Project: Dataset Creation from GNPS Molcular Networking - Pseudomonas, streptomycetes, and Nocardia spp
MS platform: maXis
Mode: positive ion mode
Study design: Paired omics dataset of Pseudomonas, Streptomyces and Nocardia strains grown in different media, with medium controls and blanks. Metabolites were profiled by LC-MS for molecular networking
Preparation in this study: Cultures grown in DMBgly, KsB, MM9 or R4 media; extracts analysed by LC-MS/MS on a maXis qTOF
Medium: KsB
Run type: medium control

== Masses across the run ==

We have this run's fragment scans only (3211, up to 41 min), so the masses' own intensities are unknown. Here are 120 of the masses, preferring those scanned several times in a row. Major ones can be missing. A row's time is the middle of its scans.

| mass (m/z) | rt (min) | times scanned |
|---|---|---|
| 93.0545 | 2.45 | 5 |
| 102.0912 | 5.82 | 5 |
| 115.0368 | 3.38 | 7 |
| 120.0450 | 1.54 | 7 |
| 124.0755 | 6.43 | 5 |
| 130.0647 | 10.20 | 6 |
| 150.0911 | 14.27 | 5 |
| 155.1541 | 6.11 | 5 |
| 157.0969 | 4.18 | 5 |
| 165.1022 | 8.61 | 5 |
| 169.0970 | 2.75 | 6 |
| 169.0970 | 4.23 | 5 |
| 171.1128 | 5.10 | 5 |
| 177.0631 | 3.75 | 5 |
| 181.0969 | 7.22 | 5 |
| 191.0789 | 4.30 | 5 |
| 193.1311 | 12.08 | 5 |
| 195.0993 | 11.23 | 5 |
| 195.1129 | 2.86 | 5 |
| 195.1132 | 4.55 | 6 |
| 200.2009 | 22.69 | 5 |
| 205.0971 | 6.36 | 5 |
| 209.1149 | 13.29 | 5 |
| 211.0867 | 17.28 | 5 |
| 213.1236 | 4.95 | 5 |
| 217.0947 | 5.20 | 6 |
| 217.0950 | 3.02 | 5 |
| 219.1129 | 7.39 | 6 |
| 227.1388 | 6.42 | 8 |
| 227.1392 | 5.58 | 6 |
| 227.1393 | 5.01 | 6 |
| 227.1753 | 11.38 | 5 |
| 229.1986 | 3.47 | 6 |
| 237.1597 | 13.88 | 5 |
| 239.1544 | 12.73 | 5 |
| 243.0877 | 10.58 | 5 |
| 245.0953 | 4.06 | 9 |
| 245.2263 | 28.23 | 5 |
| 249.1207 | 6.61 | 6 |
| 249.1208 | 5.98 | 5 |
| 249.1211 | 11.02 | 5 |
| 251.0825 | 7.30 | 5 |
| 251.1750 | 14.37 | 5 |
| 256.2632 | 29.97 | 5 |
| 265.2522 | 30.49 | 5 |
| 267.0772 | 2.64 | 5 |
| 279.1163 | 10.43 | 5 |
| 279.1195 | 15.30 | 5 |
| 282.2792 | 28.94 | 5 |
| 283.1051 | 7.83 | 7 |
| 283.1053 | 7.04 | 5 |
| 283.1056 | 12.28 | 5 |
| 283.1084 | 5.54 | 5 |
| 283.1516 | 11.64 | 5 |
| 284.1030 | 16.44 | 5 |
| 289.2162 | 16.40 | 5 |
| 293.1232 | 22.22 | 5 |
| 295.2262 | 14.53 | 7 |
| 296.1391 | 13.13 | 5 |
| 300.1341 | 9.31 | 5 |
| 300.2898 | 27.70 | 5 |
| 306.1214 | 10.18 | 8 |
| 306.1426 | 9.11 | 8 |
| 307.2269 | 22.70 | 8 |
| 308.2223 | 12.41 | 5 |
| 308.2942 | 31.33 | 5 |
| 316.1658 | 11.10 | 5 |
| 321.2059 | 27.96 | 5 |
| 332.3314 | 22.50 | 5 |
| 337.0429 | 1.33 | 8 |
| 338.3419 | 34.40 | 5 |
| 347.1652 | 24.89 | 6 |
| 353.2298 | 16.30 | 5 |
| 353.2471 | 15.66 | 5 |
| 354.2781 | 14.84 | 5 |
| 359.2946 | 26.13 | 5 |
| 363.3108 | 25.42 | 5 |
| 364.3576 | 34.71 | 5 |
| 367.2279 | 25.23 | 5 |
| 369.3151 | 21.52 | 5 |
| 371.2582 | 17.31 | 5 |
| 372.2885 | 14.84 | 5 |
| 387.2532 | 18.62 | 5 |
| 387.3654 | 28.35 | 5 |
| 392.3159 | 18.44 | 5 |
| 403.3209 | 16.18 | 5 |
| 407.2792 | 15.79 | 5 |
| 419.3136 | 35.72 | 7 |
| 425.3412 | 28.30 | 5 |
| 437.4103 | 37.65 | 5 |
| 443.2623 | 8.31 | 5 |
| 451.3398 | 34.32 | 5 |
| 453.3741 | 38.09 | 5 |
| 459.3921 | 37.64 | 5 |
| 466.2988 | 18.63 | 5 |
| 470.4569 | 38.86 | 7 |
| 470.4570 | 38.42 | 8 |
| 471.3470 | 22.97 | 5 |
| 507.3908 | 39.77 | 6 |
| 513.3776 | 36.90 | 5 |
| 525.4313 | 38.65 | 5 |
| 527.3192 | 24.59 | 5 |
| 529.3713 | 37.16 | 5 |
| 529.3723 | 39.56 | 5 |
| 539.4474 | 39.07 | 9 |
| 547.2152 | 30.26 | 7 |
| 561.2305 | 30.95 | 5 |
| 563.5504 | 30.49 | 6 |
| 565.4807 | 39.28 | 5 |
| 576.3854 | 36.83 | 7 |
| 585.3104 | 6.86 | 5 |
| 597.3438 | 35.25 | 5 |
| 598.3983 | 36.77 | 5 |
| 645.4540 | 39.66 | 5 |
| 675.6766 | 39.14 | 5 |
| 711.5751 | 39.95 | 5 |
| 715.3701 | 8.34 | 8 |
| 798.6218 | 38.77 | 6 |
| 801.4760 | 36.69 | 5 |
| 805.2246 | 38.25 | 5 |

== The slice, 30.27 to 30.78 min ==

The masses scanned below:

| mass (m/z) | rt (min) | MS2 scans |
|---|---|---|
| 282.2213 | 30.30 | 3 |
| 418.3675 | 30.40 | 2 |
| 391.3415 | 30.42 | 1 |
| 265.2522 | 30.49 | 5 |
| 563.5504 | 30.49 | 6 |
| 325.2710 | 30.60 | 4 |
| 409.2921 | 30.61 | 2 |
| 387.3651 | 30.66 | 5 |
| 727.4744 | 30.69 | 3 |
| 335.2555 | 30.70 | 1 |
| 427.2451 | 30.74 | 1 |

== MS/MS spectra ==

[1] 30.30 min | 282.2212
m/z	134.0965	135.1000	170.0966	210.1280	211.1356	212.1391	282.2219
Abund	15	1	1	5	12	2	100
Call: Ion C20H28N+, likely [M+H]+ of C20H27N; structure open. Likely class: Benzene and substituted derivatives.
Peaks: 282.2219 = precursor; 211.1356 = C15H17N+•; 210.1280 = C15H16N+ (C5H12 lost); 134.0965 = C9H12N+ (C11H16 lost)
Chance of each structure for C20H27N [M+H]+: N-phenyl-4-(2,4,4-trimethylpentan-2-yl)aniline, CC(C)(C)CC(C)(C)c1ccc(Nc2ccccc2)cc1: 0.32; DBDPA, CC(C)(C)c1ccc(Nc2ccc(C(C)(C)C)cc2)cc1: 0.04; something else: 0.64

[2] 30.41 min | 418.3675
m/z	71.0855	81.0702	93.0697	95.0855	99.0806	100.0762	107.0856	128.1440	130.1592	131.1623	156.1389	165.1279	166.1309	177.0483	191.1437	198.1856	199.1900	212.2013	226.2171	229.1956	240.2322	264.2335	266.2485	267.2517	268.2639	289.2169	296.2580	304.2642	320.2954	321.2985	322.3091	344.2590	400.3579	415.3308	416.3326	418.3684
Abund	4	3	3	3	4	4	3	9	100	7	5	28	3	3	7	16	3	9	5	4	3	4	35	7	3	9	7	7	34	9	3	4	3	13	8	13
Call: Ion formula probably C27H48NO2+.
Peaks: 418.3684 = precursor; 320.2954 = C21H38NO+ (C6H10O lost); 304.2642 = C20H34NO+ (C7H14O lost); 296.2580 = C18H34NO2+ (C9H14 lost); 289.2169 = C19H29O2+ (C8H19N lost); 266.2485 = C17H32NO+ (C10H16O lost); 264.2335 = C17H30NO+ (C10H18O lost); 226.2171 = C14H28NO+ (C13H20O lost); 212.2013 = C13H26NO+; 198.1856 = C12H24NO+; 191.1437 = C13H19O+; 165.1279 = C11H17O+; 156.1389 = C9H18NO+; 130.1592 = C8H20N+; 128.1440 = C8H18N+

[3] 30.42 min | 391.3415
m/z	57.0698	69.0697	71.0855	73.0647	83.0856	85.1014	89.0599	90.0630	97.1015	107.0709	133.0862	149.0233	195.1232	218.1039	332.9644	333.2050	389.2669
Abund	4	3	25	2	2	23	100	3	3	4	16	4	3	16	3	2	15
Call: [M+H]+ of C22H46O5; a weak lead is 2-[2-[2-(2-tetradecoxyethoxy)ethoxy]ethoxy]ethanol, CCCCCCCCCCCCCCOCCOCCOCCOCCO or something close to it. Likely class: Organooxygen compounds.
Peaks: 85.1014 = C6H13+; 71.0855 = C5H11+

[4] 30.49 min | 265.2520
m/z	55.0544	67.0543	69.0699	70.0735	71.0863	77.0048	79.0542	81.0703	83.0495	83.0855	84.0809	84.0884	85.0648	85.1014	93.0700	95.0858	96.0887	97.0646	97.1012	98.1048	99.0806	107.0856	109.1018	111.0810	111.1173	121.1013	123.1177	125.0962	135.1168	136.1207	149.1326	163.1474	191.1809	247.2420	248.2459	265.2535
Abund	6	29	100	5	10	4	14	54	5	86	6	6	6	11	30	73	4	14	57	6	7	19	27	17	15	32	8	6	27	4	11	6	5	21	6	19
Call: The ion is C18H33O+.
Peaks: 265.2535 = precursor; 247.2420 = C18H31+ (H2O lost); 149.1326 = C11H17+ (C7H16O lost); 135.1168 = C10H15+ (C8H18O lost); 125.0962 = C8H13O+ (C10H20 lost); 123.1177 = C9H15+ (C9H18O lost); 121.1013 = C9H13+ (C9H20O lost); 111.1173 = C8H15+ (C10H18O lost); 111.0810 = C7H11O+ (C11H22 lost); 109.1018 = C8H13+ (C10H20O lost); 107.0856 = C8H11+ (C10H22O lost); 99.0806 = C6H11O+ (C12H22 lost); 97.1012 = C7H13+ (C11H20O lost); 97.0646 = C6H9O+ (C12H24 lost); 95.0858 = C7H11+ (C11H22O lost); 93.0700 = C7H9+ (C11H24O lost); 85.1014 = C6H13+ (C12H20O lost); 85.0648 = C5H9O+ (C13H24 lost); 83.0855 = C6H11+ (C12H22O lost); 83.0495 = C5H7O+ (C13H26 lost); 81.0703 = C6H9+ (C12H24O lost); 79.0542 = C6H7+ (C12H26O lost); 71.0863 = C5H11+ (C13H22O lost); 69.0699 = C5H9+ (C13H24O lost); 67.0543 = C5H7+ (C13H26O lost); 55.0544 = C4H7+

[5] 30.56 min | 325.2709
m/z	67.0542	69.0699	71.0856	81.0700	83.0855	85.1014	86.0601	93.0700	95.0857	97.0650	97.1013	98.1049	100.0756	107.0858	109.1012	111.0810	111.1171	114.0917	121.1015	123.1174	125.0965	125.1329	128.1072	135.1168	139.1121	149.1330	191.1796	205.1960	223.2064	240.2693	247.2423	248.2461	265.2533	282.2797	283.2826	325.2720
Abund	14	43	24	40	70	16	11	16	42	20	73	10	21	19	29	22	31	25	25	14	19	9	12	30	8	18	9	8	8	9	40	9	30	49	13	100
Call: Small ions: 125.1329 C9H17+, 125.0965 C8H13O+, 123.1174 C9H15+, 121.1015 C9H13+, 114.0917 C6H12NO+, 111.1171 C8H15+, 111.0810 C7H11O+, 109.1012 C8H13+, 107.0858 C8H11+, 97.1013 C7H13+, 97.0650 C6H9O+, 95.0857 C7H11+, 93.0700 C7H9+, 86.0601 C4H8NO+, 85.1014 C6H13+, 83.0855 C6H11+, 81.0700 C6H9+, 71.0856 C5H11+, 69.0699 C5H9+, 67.0542 C5H7+. No formula scored well. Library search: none.

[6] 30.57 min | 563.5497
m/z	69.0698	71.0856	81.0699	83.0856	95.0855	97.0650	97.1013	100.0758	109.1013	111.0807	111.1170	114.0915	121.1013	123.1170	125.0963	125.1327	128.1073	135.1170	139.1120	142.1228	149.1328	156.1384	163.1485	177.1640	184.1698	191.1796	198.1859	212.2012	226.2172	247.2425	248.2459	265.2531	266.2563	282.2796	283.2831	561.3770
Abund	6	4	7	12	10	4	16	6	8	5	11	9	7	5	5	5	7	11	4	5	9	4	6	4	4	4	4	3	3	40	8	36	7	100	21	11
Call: The ion is C36H71N2O2+.
Peaks: 282.2796 = C18H36NO+; 265.2531 = C18H33O+; 247.2425 = C18H31+; 191.1796 = C14H23+; 177.1640 = C13H21+; 163.1485 = C12H19+; 149.1328 = C11H17+; 142.1228 = C8H16NO+; 139.1120 = C9H15O+; 135.1170 = C10H15+; 128.1073 = C7H14NO+; 125.1327 = C9H17+; 125.0963 = C8H13O+; 123.1170 = C9H15+; 121.1013 = C9H13+; 114.0915 = C6H12NO+; 111.1170 = C8H15+; 111.0807 = C7H11O+; 109.1013 = C8H13+; 100.0758 = C5H10NO+; 97.1013 = C7H13+; 97.0650 = C6H9O+; 95.0855 = C7H11+; 83.0856 = C6H11+; 81.0699 = C6H9+; 69.0698 = C5H9+

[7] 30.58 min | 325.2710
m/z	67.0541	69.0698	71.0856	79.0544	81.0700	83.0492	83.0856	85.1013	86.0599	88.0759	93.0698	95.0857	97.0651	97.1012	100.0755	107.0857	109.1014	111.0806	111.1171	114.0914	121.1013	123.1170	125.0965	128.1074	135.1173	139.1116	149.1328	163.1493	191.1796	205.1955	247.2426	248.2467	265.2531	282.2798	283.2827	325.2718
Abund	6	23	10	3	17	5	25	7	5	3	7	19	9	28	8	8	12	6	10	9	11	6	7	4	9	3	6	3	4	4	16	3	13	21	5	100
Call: Ion formula probably C18H38NaO3+. This ion alone may not settle the call.
Peaks: 325.2718 = precursor; 265.2531 = C18H33O+; 247.2426 = C18H31+; 205.1955 = C15H25+; 163.1493 = C12H19+; 149.1328 = C11H17+; 139.1116 = C9H15O+; 135.1173 = C10H15+; 125.0965 = C8H13O+; 123.1170 = C9H15+; 121.1013 = C9H13+; 111.1171 = C8H15+; 111.0806 = C7H11O+; 109.1014 = C8H13+; 107.0857 = C8H11+; 97.1012 = C7H13+; 97.0651 = C6H9O+; 95.0857 = C7H11+; 93.0698 = C7H9+; 85.1013 = C6H13+; 83.0856 = C6H11+; 83.0492 = C5H7O+; 81.0700 = C6H9+; 79.0544 = C6H7+; 71.0856 = C5H11+; 69.0698 = C5H9+; 67.0541 = C5H7+

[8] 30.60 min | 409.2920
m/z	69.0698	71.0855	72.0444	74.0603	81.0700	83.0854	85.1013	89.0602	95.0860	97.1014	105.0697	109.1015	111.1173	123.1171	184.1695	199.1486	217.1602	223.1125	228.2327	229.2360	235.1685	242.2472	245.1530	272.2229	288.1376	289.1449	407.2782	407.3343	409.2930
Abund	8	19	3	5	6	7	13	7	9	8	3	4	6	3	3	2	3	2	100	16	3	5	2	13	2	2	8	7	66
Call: Small ions: 111.1173 C8H15+, 97.1014 C7H13+, 95.0860 C7H11+, 89.0602 C4H9O2+, 85.1013 C6H13+, 83.0854 C6H11+, 81.0700 C6H9+, 71.0855 C5H11+, 69.0698 C5H9+. No formula scored well. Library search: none.

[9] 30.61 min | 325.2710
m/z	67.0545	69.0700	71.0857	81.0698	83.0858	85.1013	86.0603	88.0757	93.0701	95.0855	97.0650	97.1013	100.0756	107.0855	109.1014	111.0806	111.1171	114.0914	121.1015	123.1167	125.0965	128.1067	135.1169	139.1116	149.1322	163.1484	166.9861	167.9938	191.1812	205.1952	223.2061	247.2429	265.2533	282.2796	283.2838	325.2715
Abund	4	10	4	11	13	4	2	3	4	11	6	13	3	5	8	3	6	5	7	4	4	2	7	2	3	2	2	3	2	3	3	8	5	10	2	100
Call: Ion formula probably C18H38NaO3+. This ion alone may not settle the call.
Peaks: 325.2715 = precursor; 265.2533 = C18H33O+; 247.2429 = C18H31+; 223.2061 = C15H27O+; 205.1952 = C15H25+; 163.1484 = C12H19+; 149.1322 = C11H17+; 139.1116 = C9H15O+; 135.1169 = C10H15+; 125.0965 = C8H13O+; 123.1167 = C9H15+; 121.1015 = C9H13+; 111.1171 = C8H15+; 111.0806 = C7H11O+; 109.1014 = C8H13+; 107.0855 = C8H11+; 97.1013 = C7H13+; 97.0650 = C6H9O+; 95.0855 = C7H11+; 93.0701 = C7H9+; 85.1013 = C6H13+; 83.0858 = C6H11+; 81.0698 = C6H9+; 71.0857 = C5H11+; 69.0700 = C5H9+; 67.0545 = C5H7+

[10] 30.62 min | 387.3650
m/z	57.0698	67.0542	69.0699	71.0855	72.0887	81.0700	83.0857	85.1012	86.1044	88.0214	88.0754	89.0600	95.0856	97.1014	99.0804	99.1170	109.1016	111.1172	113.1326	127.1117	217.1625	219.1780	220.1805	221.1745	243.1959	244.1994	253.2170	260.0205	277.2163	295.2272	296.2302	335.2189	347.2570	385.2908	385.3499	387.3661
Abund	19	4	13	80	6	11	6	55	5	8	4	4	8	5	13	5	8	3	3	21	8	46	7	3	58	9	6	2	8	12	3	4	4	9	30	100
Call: Ion C24H51OS+, likely [M+H]+ of C24H50OS; structure open.
Peaks: 387.3661 = precursor; 219.1780 = C12H27OS+ (C12H24 lost); 217.1625 = C12H25OS+ (C12H26 lost); 127.1117 = C8H15O+; 109.1016 = C8H13+; 99.1170 = C7H15+; 99.0804 = C6H11O+; 97.1014 = C7H13+; 95.0856 = C7H11+; 85.1012 = C6H13+; 83.0857 = C6H11+; 81.0700 = C6H9+; 71.0855 = C5H11+; 69.0699 = C5H9+; 67.0542 = C5H7+; 57.0698 = C4H9+
Chance of each structure for C24H50OS [M+H]+: 1-dodecylsulfinyldodecane, CCCCCCCCCCCCS(=O)CCCCCCCCCCCC: 0.28; 5-dodecan-5-ylsulfinyldodecane, CCCCCCCC(CCCC)S(=O)C(CCCC)CCCCCCC: 0.06; something else: 0.66

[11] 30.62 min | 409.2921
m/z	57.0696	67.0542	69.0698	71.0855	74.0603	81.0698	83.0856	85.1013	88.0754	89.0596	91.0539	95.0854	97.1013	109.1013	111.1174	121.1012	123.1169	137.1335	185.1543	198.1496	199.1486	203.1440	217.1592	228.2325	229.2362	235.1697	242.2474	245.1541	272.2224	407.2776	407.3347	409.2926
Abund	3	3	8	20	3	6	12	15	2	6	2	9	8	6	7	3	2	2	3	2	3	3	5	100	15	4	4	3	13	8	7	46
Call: Small ions: 111.1174 C8H15+, 109.1013 C8H13+, 97.1013 C7H13+, 95.0854 C7H11+, 89.0596 C4H9O2+, 85.1013 C6H13+, 83.0856 C6H11+, 81.0698 C6H9+, 71.0855 C5H11+, 69.0698 C5H9+. No formula scored well. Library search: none.

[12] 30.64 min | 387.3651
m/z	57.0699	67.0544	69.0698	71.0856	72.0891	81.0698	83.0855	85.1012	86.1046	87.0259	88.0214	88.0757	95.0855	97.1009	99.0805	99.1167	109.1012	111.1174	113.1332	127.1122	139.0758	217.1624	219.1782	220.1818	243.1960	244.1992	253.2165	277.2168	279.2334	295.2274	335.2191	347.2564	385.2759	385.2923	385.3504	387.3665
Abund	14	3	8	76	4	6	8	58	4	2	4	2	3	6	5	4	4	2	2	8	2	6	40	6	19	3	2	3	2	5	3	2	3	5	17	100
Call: Ion C24H51OS+, likely [M+H]+ of C24H50OS; structure open.
Peaks: 387.3665 = precursor; 219.1782 = C12H27OS+ (C12H24 lost); 217.1624 = C12H25OS+ (C12H26 lost); 127.1122 = C8H15O+; 109.1012 = C8H13+; 99.1167 = C7H15+; 99.0805 = C6H11O+; 97.1009 = C7H13+; 95.0855 = C7H11+; 85.1012 = C6H13+; 83.0855 = C6H11+; 81.0698 = C6H9+; 71.0856 = C5H11+; 69.0698 = C5H9+; 57.0699 = C4H9+
Chance of each structure for C24H50OS [M+H]+: 1-dodecylsulfinyldodecane, CCCCCCCCCCCCS(=O)CCCCCCCCCCCC: 0.29; 5-dodecan-5-ylsulfinyldodecane, CCCCCCCC(CCCC)S(=O)C(CCCC)CCCCCCC: 0.06; something else: 0.65

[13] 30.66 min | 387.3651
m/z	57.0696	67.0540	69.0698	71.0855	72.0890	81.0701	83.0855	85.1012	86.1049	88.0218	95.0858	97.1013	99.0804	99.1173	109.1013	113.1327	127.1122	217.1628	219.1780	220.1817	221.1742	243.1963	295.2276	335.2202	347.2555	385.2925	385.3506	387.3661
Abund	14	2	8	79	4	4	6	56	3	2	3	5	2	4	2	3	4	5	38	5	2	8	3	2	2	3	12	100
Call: Ion C24H51OS+, likely [M+H]+ of C24H50OS; structure open.
Peaks: 387.3661 = precursor; 219.1780 = C12H27OS+ (C12H24 lost); 217.1628 = C12H25OS+ (C12H26 lost); 127.1122 = C8H15O+; 99.1173 = C7H15+; 97.1013 = C7H13+; 95.0858 = C7H11+; 85.1012 = C6H13+; 83.0855 = C6H11+; 81.0701 = C6H9+; 71.0855 = C5H11+; 69.0698 = C5H9+; 57.0696 = C4H9+
Chance of each structure for C24H50OS [M+H]+: 1-dodecylsulfinyldodecane, CCCCCCCCCCCCS(=O)CCCCCCCCCCCC: 0.30; 5-dodecan-5-ylsulfinyldodecane, CCCCCCCC(CCCC)S(=O)C(CCCC)CCCCCCC: 0.06; something else: 0.64

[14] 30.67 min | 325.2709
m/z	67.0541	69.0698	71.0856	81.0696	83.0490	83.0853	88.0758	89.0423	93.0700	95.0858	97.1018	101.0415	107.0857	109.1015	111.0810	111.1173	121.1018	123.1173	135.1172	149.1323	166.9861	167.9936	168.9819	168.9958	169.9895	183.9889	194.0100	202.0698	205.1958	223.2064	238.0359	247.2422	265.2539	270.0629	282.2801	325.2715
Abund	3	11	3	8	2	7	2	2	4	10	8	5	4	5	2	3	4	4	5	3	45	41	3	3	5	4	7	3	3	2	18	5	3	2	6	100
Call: The ion is C18H38NaO3+. This ion alone may not settle the call.

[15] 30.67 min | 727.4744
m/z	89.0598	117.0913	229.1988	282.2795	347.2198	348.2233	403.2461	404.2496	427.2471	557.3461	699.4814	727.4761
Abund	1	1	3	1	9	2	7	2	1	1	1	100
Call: Small ions: 117.0913 C6H13O2+, 89.0598 C4H9O2+. No formula scored well. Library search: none.

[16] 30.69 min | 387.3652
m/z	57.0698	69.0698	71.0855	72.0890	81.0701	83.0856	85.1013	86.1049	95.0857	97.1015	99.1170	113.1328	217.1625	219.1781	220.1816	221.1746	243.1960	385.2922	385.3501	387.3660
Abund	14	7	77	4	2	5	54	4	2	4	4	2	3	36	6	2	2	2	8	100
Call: Ion C24H51OS+, likely [M+H]+ of C24H50OS; structure open.
Peaks: 387.3660 = precursor; 219.1781 = C12H27OS+ (C12H24 lost); 99.1170 = C7H15+; 97.1015 = C7H13+; 85.1013 = C6H13+; 83.0856 = C6H11+; 71.0855 = C5H11+; 69.0698 = C5H9+; 57.0698 = C4H9+
Chance of each structure for C24H50OS [M+H]+: 1-dodecylsulfinyldodecane, CCCCCCCCCCCCS(=O)CCCCCCCCCCCC: 0.30; 5-dodecan-5-ylsulfinyldodecane, CCCCCCCC(CCCC)S(=O)C(CCCC)CCCCCCC: 0.06; something else: 0.64

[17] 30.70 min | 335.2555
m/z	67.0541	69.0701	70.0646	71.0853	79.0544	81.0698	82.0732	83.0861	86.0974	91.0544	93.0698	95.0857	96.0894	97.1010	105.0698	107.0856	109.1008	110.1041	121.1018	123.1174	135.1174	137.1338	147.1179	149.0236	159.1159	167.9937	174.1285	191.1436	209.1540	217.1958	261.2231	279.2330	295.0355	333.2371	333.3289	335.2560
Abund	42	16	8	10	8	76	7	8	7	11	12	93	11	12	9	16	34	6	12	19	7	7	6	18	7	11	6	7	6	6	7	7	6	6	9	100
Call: Ion formula probably C19H36NaO3+.
Peaks: 335.2560 = precursor; 279.2330 = C18H31O2+; 217.1958 = C16H25+; 209.1540 = C13H21O2+; 147.1179 = C11H15+; 135.1174 = C10H15+; 123.1174 = C9H15+; 121.1018 = C9H13+; 109.1008 = C8H13+; 107.0856 = C8H11+; 105.0698 = C8H9+; 97.1010 = C7H13+; 95.0857 = C7H11+; 93.0698 = C7H9+; 91.0544 = C7H7+; 83.0861 = C6H11+; 81.0698 = C6H9+; 79.0544 = C6H7+; 71.0853 = C5H11+; 69.0701 = C5H9+; 67.0541 = C5H7+

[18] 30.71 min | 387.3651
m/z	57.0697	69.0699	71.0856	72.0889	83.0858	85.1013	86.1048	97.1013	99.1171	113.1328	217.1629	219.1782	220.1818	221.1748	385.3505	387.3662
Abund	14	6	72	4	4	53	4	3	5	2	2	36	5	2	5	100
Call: Ion C24H51OS+, likely [M+H]+ of C24H50OS; structure open.
Peaks: 387.3662 = precursor; 219.1782 = C12H27OS+ (C12H24 lost); 99.1171 = C7H15+; 97.1013 = C7H13+; 85.1013 = C6H13+; 83.0858 = C6H11+; 71.0856 = C5H11+; 69.0699 = C5H9+; 57.0697 = C4H9+
Chance of each structure for C24H50OS [M+H]+: 1-dodecylsulfinyldodecane, CCCCCCCCCCCCS(=O)CCCCCCCCCCCC: 0.30; 5-dodecan-5-ylsulfinyldodecane, CCCCCCCC(CCCC)S(=O)C(CCCC)CCCCCCC: 0.06; something else: 0.64

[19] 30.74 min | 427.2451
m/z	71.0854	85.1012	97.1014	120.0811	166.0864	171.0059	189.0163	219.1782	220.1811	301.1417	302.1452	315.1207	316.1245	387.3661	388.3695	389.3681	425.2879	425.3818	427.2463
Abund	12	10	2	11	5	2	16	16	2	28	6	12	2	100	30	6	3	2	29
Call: Small ions: 120.0811 C8H10N+, 85.1012 C6H13+, 71.0854 C5H11+. No formula scored well. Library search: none.

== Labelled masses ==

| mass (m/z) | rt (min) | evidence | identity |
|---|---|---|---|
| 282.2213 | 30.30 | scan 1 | probably C20H27N [M+H]+ |
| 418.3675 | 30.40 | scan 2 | tentatively C27H48NO2+ |
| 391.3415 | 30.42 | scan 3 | tentatively 2-[2-[2-(2-tetradecoxyethoxy)ethoxy]ethoxy]ethanol or an isomer, C22H46O5 [M+H]+, usually a lab contaminant |
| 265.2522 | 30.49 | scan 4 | C18H33O+ |
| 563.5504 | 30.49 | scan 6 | C36H71N2O2+ |
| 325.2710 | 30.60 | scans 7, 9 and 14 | tentatively C18H38NaO3+ |
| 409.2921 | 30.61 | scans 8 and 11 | not assigned |
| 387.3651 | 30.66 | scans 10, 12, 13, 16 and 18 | probably C24H50OS [M+H]+ |
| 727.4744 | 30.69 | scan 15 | not assigned |
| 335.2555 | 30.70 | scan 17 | tentatively C19H36NaO3+ |
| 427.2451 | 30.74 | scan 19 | not assigned |